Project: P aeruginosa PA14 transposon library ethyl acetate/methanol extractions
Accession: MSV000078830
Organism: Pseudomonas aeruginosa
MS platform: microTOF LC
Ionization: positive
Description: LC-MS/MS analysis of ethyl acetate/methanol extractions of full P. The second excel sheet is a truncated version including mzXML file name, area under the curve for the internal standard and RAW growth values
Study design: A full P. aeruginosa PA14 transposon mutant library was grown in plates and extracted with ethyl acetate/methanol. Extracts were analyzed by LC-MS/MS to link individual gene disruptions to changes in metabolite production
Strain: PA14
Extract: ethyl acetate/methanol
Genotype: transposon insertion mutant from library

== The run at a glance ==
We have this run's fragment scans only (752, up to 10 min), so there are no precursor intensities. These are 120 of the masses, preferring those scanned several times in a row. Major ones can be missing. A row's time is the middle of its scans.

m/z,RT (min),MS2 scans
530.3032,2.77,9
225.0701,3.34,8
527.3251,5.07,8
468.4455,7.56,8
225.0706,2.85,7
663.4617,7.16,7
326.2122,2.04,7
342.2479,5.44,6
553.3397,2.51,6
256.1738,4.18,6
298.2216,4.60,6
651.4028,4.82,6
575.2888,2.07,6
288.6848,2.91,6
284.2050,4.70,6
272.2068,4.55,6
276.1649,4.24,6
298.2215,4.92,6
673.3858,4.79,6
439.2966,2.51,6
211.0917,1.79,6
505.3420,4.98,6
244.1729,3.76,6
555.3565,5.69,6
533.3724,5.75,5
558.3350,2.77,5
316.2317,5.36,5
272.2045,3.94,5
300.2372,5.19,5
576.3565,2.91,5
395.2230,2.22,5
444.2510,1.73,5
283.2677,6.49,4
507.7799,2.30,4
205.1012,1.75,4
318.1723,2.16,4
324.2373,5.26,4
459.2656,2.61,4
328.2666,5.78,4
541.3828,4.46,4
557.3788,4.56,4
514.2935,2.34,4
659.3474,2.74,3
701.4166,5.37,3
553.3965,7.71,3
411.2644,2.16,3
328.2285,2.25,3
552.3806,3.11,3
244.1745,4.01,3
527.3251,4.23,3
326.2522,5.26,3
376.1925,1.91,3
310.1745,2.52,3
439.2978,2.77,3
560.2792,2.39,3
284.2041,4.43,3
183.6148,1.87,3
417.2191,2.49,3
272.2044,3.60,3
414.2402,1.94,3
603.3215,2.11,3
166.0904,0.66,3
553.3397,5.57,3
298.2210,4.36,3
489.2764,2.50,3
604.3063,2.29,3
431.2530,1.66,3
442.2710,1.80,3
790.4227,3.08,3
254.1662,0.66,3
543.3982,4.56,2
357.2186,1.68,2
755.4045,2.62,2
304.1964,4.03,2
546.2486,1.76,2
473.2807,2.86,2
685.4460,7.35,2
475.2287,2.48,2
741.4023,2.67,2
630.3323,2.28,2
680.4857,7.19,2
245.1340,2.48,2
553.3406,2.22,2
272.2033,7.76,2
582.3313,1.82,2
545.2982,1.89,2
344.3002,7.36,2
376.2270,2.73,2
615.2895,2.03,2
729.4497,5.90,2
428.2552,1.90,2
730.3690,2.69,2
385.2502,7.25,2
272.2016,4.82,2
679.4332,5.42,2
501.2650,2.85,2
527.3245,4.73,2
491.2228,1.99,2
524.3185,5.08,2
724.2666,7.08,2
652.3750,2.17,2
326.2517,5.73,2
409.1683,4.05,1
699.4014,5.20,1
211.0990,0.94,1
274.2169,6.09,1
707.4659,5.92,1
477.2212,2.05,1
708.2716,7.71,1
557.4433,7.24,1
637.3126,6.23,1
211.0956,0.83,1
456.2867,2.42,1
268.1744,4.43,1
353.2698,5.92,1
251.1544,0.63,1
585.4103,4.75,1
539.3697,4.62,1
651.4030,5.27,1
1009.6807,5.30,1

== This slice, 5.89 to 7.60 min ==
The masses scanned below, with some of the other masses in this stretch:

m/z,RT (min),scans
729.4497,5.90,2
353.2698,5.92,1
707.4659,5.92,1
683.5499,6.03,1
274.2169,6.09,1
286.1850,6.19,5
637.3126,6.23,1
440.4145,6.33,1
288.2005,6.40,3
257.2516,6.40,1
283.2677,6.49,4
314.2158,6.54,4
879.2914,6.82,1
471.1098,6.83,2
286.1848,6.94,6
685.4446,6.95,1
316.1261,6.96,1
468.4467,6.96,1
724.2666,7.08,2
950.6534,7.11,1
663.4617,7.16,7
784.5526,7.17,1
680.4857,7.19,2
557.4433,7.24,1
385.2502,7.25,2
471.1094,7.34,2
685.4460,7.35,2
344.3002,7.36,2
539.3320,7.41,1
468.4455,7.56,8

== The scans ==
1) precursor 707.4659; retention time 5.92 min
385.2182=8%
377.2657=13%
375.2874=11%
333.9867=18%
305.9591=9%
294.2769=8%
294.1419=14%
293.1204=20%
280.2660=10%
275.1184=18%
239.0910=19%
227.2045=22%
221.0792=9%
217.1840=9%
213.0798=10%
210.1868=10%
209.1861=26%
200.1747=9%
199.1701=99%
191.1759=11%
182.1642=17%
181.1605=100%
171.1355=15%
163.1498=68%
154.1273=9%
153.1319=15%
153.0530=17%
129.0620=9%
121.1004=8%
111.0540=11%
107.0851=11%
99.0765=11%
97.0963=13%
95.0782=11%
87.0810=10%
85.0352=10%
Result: Best ion formula, uncertain: C36H67O13+. A better scan would help confirm this. Estimated probability 0.74.
Candidates for C36H66O13 [M+H]+, with the chance of each: 0.13 CCCCCCCCCC(CC(=O)O)OC(=O)CC(CCCCCCCCC)OC1OC(C)C(O)C(O)C1OC1OC(C)C(O)C(O)C1O; 0.87 not listed
Assigned peaks: 377.2657: C23H37O4+; 375.2874: C24H39O3+; 239.0910: C12H15O5+; 221.0792: C12H13O4+; 199.1701: C12H23O2+; 181.1605: C12H21O+; 163.1498: C12H19+; 153.0530: C8H9O3+; 121.1004: C9H13+; 107.0851: C8H11+; 87.0810: C5H11O+

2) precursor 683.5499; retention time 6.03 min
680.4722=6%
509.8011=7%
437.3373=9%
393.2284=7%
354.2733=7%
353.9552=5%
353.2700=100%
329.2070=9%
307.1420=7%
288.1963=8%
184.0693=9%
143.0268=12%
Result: Best ion formula, uncertain: C38H76NaO8+. A better scan would help confirm this. Estimated probability 0.85.

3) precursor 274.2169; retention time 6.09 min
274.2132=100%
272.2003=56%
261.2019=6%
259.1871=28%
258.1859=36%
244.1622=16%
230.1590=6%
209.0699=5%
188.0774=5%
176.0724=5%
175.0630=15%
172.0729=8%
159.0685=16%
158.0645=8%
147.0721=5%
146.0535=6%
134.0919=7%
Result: Composition C18H28NO+; not identified further. A better scan would help confirm this.

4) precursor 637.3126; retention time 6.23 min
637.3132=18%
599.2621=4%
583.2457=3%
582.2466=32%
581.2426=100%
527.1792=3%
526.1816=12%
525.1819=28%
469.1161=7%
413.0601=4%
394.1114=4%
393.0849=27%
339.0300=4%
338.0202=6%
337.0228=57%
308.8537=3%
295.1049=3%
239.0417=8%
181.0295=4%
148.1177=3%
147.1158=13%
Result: Best ion formula, uncertain: C33H51O8P2+. Estimated probability 0.58.
Candidates for C33H50O8P2 [M+H]+, with the chance of each: 0.47 CC(C)(C)c1ccc(OP2(=O)OCC3(CO2)COP(=O)(Oc2ccc(C(C)(C)C)cc2C(C)(C)C)OC3)c(C(C)(C)C)c1; 0.53 not listed
Assigned peaks: 581.2426: C29H43O8P2+; 525.1819: C25H35O8P2+; 469.1161: C21H27O8P2+; 393.0849: C15H23O8P2+; 239.0417: C4H17O7P2+; 147.1158: C11H15+

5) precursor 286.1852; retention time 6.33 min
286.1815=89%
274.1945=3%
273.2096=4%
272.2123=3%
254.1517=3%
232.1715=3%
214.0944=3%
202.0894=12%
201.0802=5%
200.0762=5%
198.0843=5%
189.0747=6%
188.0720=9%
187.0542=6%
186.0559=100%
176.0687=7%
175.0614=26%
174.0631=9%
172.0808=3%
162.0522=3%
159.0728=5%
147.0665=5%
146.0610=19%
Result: Probably not a sample metabolite as such: calcium adduct ion, CaC15H29NNa+. Estimated probability 0.79.

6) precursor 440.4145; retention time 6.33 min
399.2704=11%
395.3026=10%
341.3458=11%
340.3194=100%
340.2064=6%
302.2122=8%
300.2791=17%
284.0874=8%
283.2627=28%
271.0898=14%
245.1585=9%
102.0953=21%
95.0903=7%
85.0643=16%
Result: C27H54NO3+; most likely C27H53NO3 as [M+H]+. No structure assigned. A better scan would help confirm this. Estimated probability 0.80.
Candidates for C27H53NO3 [M+H]+, with the chance of each: 0.18 CCCCCCCCCCCCCCCC(=O)OCCN1C(C)(C)CC(O)CC1(C)C (in silico); 0.82 not listed
Assigned peaks: 340.3194: C21H42NO2+; 283.2627: C18H35O2+; 85.0643: C5H9O+

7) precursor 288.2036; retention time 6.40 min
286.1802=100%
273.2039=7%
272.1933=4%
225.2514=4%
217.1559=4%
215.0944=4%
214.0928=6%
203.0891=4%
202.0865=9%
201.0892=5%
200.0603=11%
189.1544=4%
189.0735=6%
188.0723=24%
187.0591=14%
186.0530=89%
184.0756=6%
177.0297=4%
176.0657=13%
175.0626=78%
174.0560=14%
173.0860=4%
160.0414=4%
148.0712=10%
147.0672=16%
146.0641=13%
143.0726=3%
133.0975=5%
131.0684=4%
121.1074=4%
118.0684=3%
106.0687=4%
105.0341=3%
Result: Probably not a sample metabolite as such: calcium adduct ion, CaC17H30N+. Estimated probability 0.56.

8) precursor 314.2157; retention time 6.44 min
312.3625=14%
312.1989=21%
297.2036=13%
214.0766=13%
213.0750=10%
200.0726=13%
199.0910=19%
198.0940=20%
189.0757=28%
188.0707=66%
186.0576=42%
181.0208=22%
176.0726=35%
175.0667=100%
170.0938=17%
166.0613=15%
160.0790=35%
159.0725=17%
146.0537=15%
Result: Best ion formula, uncertain: C20H28NO2+. A better scan would help confirm this.

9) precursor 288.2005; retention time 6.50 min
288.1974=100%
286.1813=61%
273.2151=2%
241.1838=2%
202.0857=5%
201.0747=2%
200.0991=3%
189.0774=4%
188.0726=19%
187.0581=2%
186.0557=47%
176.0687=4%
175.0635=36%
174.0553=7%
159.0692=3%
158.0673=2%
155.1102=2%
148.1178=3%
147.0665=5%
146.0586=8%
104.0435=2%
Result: Probably not a sample metabolite as such: calcium adduct ion, CaC17H30N+. Estimated probability 0.56.

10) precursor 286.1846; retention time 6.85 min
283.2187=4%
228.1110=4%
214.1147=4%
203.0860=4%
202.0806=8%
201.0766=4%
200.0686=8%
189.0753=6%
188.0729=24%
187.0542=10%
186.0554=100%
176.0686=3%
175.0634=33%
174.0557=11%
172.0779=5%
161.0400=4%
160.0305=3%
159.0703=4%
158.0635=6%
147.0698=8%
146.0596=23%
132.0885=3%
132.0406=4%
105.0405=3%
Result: Probably not a sample metabolite as such: calcium adduct ion, CaC17H28N+. Estimated probability 0.81.

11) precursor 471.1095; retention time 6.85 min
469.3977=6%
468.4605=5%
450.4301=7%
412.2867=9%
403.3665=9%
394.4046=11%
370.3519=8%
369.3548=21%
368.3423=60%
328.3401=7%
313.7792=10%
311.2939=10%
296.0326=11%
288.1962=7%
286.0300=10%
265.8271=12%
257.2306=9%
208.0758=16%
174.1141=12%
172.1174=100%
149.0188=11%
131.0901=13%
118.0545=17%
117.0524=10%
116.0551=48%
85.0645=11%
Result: Best ion formula, uncertain: C26H16N4NaO4+. This ion alone may not settle the call.

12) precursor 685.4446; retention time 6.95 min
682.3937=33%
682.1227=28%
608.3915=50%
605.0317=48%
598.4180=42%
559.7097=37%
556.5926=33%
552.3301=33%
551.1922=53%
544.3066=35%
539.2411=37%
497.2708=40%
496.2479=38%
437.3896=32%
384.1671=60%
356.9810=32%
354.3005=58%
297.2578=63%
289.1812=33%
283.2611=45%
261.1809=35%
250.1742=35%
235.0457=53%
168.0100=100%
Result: Best ion formula, uncertain: C42H63NaO4P+. This ion alone may not settle the call.

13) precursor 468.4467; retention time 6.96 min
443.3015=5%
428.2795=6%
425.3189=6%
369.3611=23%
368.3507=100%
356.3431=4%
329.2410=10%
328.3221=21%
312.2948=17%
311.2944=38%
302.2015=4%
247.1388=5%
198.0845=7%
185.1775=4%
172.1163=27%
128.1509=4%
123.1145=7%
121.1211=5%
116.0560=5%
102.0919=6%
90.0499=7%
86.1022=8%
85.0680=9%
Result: Tentatively CCCCCCCCCCCCCCCCCC(=O)OCCN1C(C)(C)CC(O)CC1(C)C or a related isomer (C29H57NO3, [M+H]+). Estimated probability 0.65.
Assigned peaks: 368.3507: C23H46NO2+; 328.3221: C20H42NO2+; 311.2944: C20H39O2+; 102.0919: C5H12NO+

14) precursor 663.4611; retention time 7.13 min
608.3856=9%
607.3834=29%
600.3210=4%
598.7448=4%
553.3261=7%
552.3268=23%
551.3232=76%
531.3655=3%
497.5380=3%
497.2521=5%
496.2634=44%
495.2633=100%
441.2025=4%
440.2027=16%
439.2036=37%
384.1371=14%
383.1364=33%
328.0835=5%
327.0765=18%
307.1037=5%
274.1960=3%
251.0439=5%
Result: Best ion formula, uncertain: C42H64O4P+. A better scan would help confirm this. Estimated probability 0.86.
Candidates for C42H63O4P [M+H]+, with the chance of each: 0.17 Tris(2,4-di-tert-butylphenyl)phosphate, CC(C)(C)c1ccc(OP(=O)(Oc2ccc(C(C)(C)C)cc2C(C)(C)C)Oc2ccc(C(C)(C)C)cc2C(C)(C)C)c(C(C)(C)C)c1; 0.83 not listed
Assigned peaks: 551.3232: C34H48O4P+; 495.2633: C30H40O4P+; 439.2036: C26H32O4P+; 383.1364: C22H24O4P+; 251.0439: C12H12O4P+

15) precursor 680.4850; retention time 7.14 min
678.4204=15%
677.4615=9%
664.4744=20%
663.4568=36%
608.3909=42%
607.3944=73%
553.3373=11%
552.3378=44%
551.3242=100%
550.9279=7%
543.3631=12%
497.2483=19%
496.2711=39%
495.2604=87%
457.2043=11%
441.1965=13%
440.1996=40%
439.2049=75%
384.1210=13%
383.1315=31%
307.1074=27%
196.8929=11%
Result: Best ion formula, uncertain: C42H67NO4P+. Estimated probability 0.63.
Assigned peaks: 663.4568: C42H64O4P+; 608.3909: C37H55NO4P+; 607.3944: C38H56O4P+; 553.3373: C34H50O4P+; 551.3242: C34H48O4P+; 543.3631: C33H52O4P+; 495.2604: C30H40O4P+; 440.1996: C25H31NO4P+; 439.2049: C26H32O4P+; 307.1074: C16H20O4P+

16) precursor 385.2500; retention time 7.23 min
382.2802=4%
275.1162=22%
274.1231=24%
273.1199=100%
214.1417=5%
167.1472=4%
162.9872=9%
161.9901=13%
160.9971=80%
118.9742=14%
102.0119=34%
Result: C19H37N4S2+; most likely C19H36N4S2 as [M+H]+. No structure assigned. Estimated probability 0.71.
Candidates for C19H36N4S2 [M+H]+, with the chance of each: 0.10 6-(dioctylamino)-1H-1,3,5-triazine-2,4-dithione, CCCCCCCCN(CCCCCCCC)c1nc(=S)[nH]c(=S)[nH]1; 0.06 6-[bis(2-ethylhexyl)amino]-1H-1,3,5-triazine-2,4-dithione, CCCCC(CC)CN(CC(CC)CCCC)c1nc(=S)[nH]c(=S)[nH]1; 0.84 not listed
Assigned peaks: 273.1199: C11H21N4S2+; 118.9742: C2H3N2S2+

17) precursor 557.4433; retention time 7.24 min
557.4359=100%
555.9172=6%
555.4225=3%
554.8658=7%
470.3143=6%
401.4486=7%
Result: Best ion formula, uncertain: C30H62NaO7+. This ion alone may not settle the call.

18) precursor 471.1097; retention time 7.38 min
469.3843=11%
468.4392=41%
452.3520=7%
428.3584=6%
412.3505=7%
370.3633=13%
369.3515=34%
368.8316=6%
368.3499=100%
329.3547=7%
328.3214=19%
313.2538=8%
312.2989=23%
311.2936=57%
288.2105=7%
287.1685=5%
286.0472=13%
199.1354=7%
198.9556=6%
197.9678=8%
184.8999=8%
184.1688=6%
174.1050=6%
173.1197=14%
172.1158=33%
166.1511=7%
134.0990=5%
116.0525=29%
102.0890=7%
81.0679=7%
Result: Best ion formula, uncertain: C26H16N4NaO4+. This ion alone may not settle the call. Much of the strong signal is not assigned to this ion.

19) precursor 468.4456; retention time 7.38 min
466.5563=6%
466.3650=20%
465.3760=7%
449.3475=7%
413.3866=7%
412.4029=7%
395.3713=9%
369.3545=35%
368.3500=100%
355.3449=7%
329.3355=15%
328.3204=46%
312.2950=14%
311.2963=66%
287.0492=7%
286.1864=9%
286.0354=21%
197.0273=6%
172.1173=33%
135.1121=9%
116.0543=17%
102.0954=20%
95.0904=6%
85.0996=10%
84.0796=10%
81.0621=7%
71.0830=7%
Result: Tentatively CCCCCCCCCCCCCCCCCC(=O)OCCN1C(C)(C)CC(O)CC1(C)C or a related isomer (C29H57NO3, [M+H]+). Estimated probability 0.59.
Assigned peaks: 368.3500: C23H46NO2+; 328.3204: C20H42NO2+; 311.2963: C20H39O2+; 85.0996: C6H13+; 84.0796: C5H10N+

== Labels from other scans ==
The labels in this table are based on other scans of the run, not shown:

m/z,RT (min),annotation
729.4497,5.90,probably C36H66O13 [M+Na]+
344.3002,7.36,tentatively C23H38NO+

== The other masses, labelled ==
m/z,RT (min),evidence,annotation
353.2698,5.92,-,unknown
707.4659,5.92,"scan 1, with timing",probably [M+H]+ of the molecule that gives 729.4497 (C36H66O13)
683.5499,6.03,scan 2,tentatively C38H76NaO8+
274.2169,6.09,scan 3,probably C18H28NO+
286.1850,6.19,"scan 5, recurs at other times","probably a calcium adduct ion (perhaps background, or a peak's tail)"
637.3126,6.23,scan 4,tentatively C33H51O8P2+
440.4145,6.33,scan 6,probably C27H53NO3 [M+H]+
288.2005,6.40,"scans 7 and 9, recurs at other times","probably a calcium adduct ion (perhaps background, or a peak's tail)"
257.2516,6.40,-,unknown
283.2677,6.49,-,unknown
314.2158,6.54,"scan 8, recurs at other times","tentatively C20H28NO2+ (perhaps background, or a peak's tail)"
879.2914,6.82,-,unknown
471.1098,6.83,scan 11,tentatively C26H16N4NaO4+
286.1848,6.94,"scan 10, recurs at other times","probably a calcium adduct ion (perhaps background, or a peak's tail)"
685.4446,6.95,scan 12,tentatively C42H63NaO4P+
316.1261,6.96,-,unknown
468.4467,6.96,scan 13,"tentatively CCCCCCCCCCCCCCCCCC(=O)OCCN1C(C)(C)CC(O)CC1(C)C or an isomer, C29H57NO3 [M+H]+, usually a lab contaminant"
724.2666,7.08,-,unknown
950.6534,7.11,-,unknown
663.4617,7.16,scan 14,tentatively C42H64O4P+
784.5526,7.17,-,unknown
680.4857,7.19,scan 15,tentatively C42H67NO4P+
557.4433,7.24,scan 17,tentatively C30H62NaO7+
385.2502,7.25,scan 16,probably C19H36N4S2 [M+H]+
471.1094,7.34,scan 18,tentatively C26H16N4NaO4+ (the spectrum may be mixed)
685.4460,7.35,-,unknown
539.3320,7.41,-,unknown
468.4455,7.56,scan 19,"tentatively CCCCCCCCCCCCCCCCCC(=O)OCCN1C(C)(C)CC(O)CC1(C)C or an isomer, C29H57NO3 [M+H]+, usually a lab contaminant"

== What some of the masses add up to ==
- At 5.90 min, 2 masses probably come from one molecule, C36H66O13: 729.4497 [M+Na]+ and 707.4659 [M+H]+.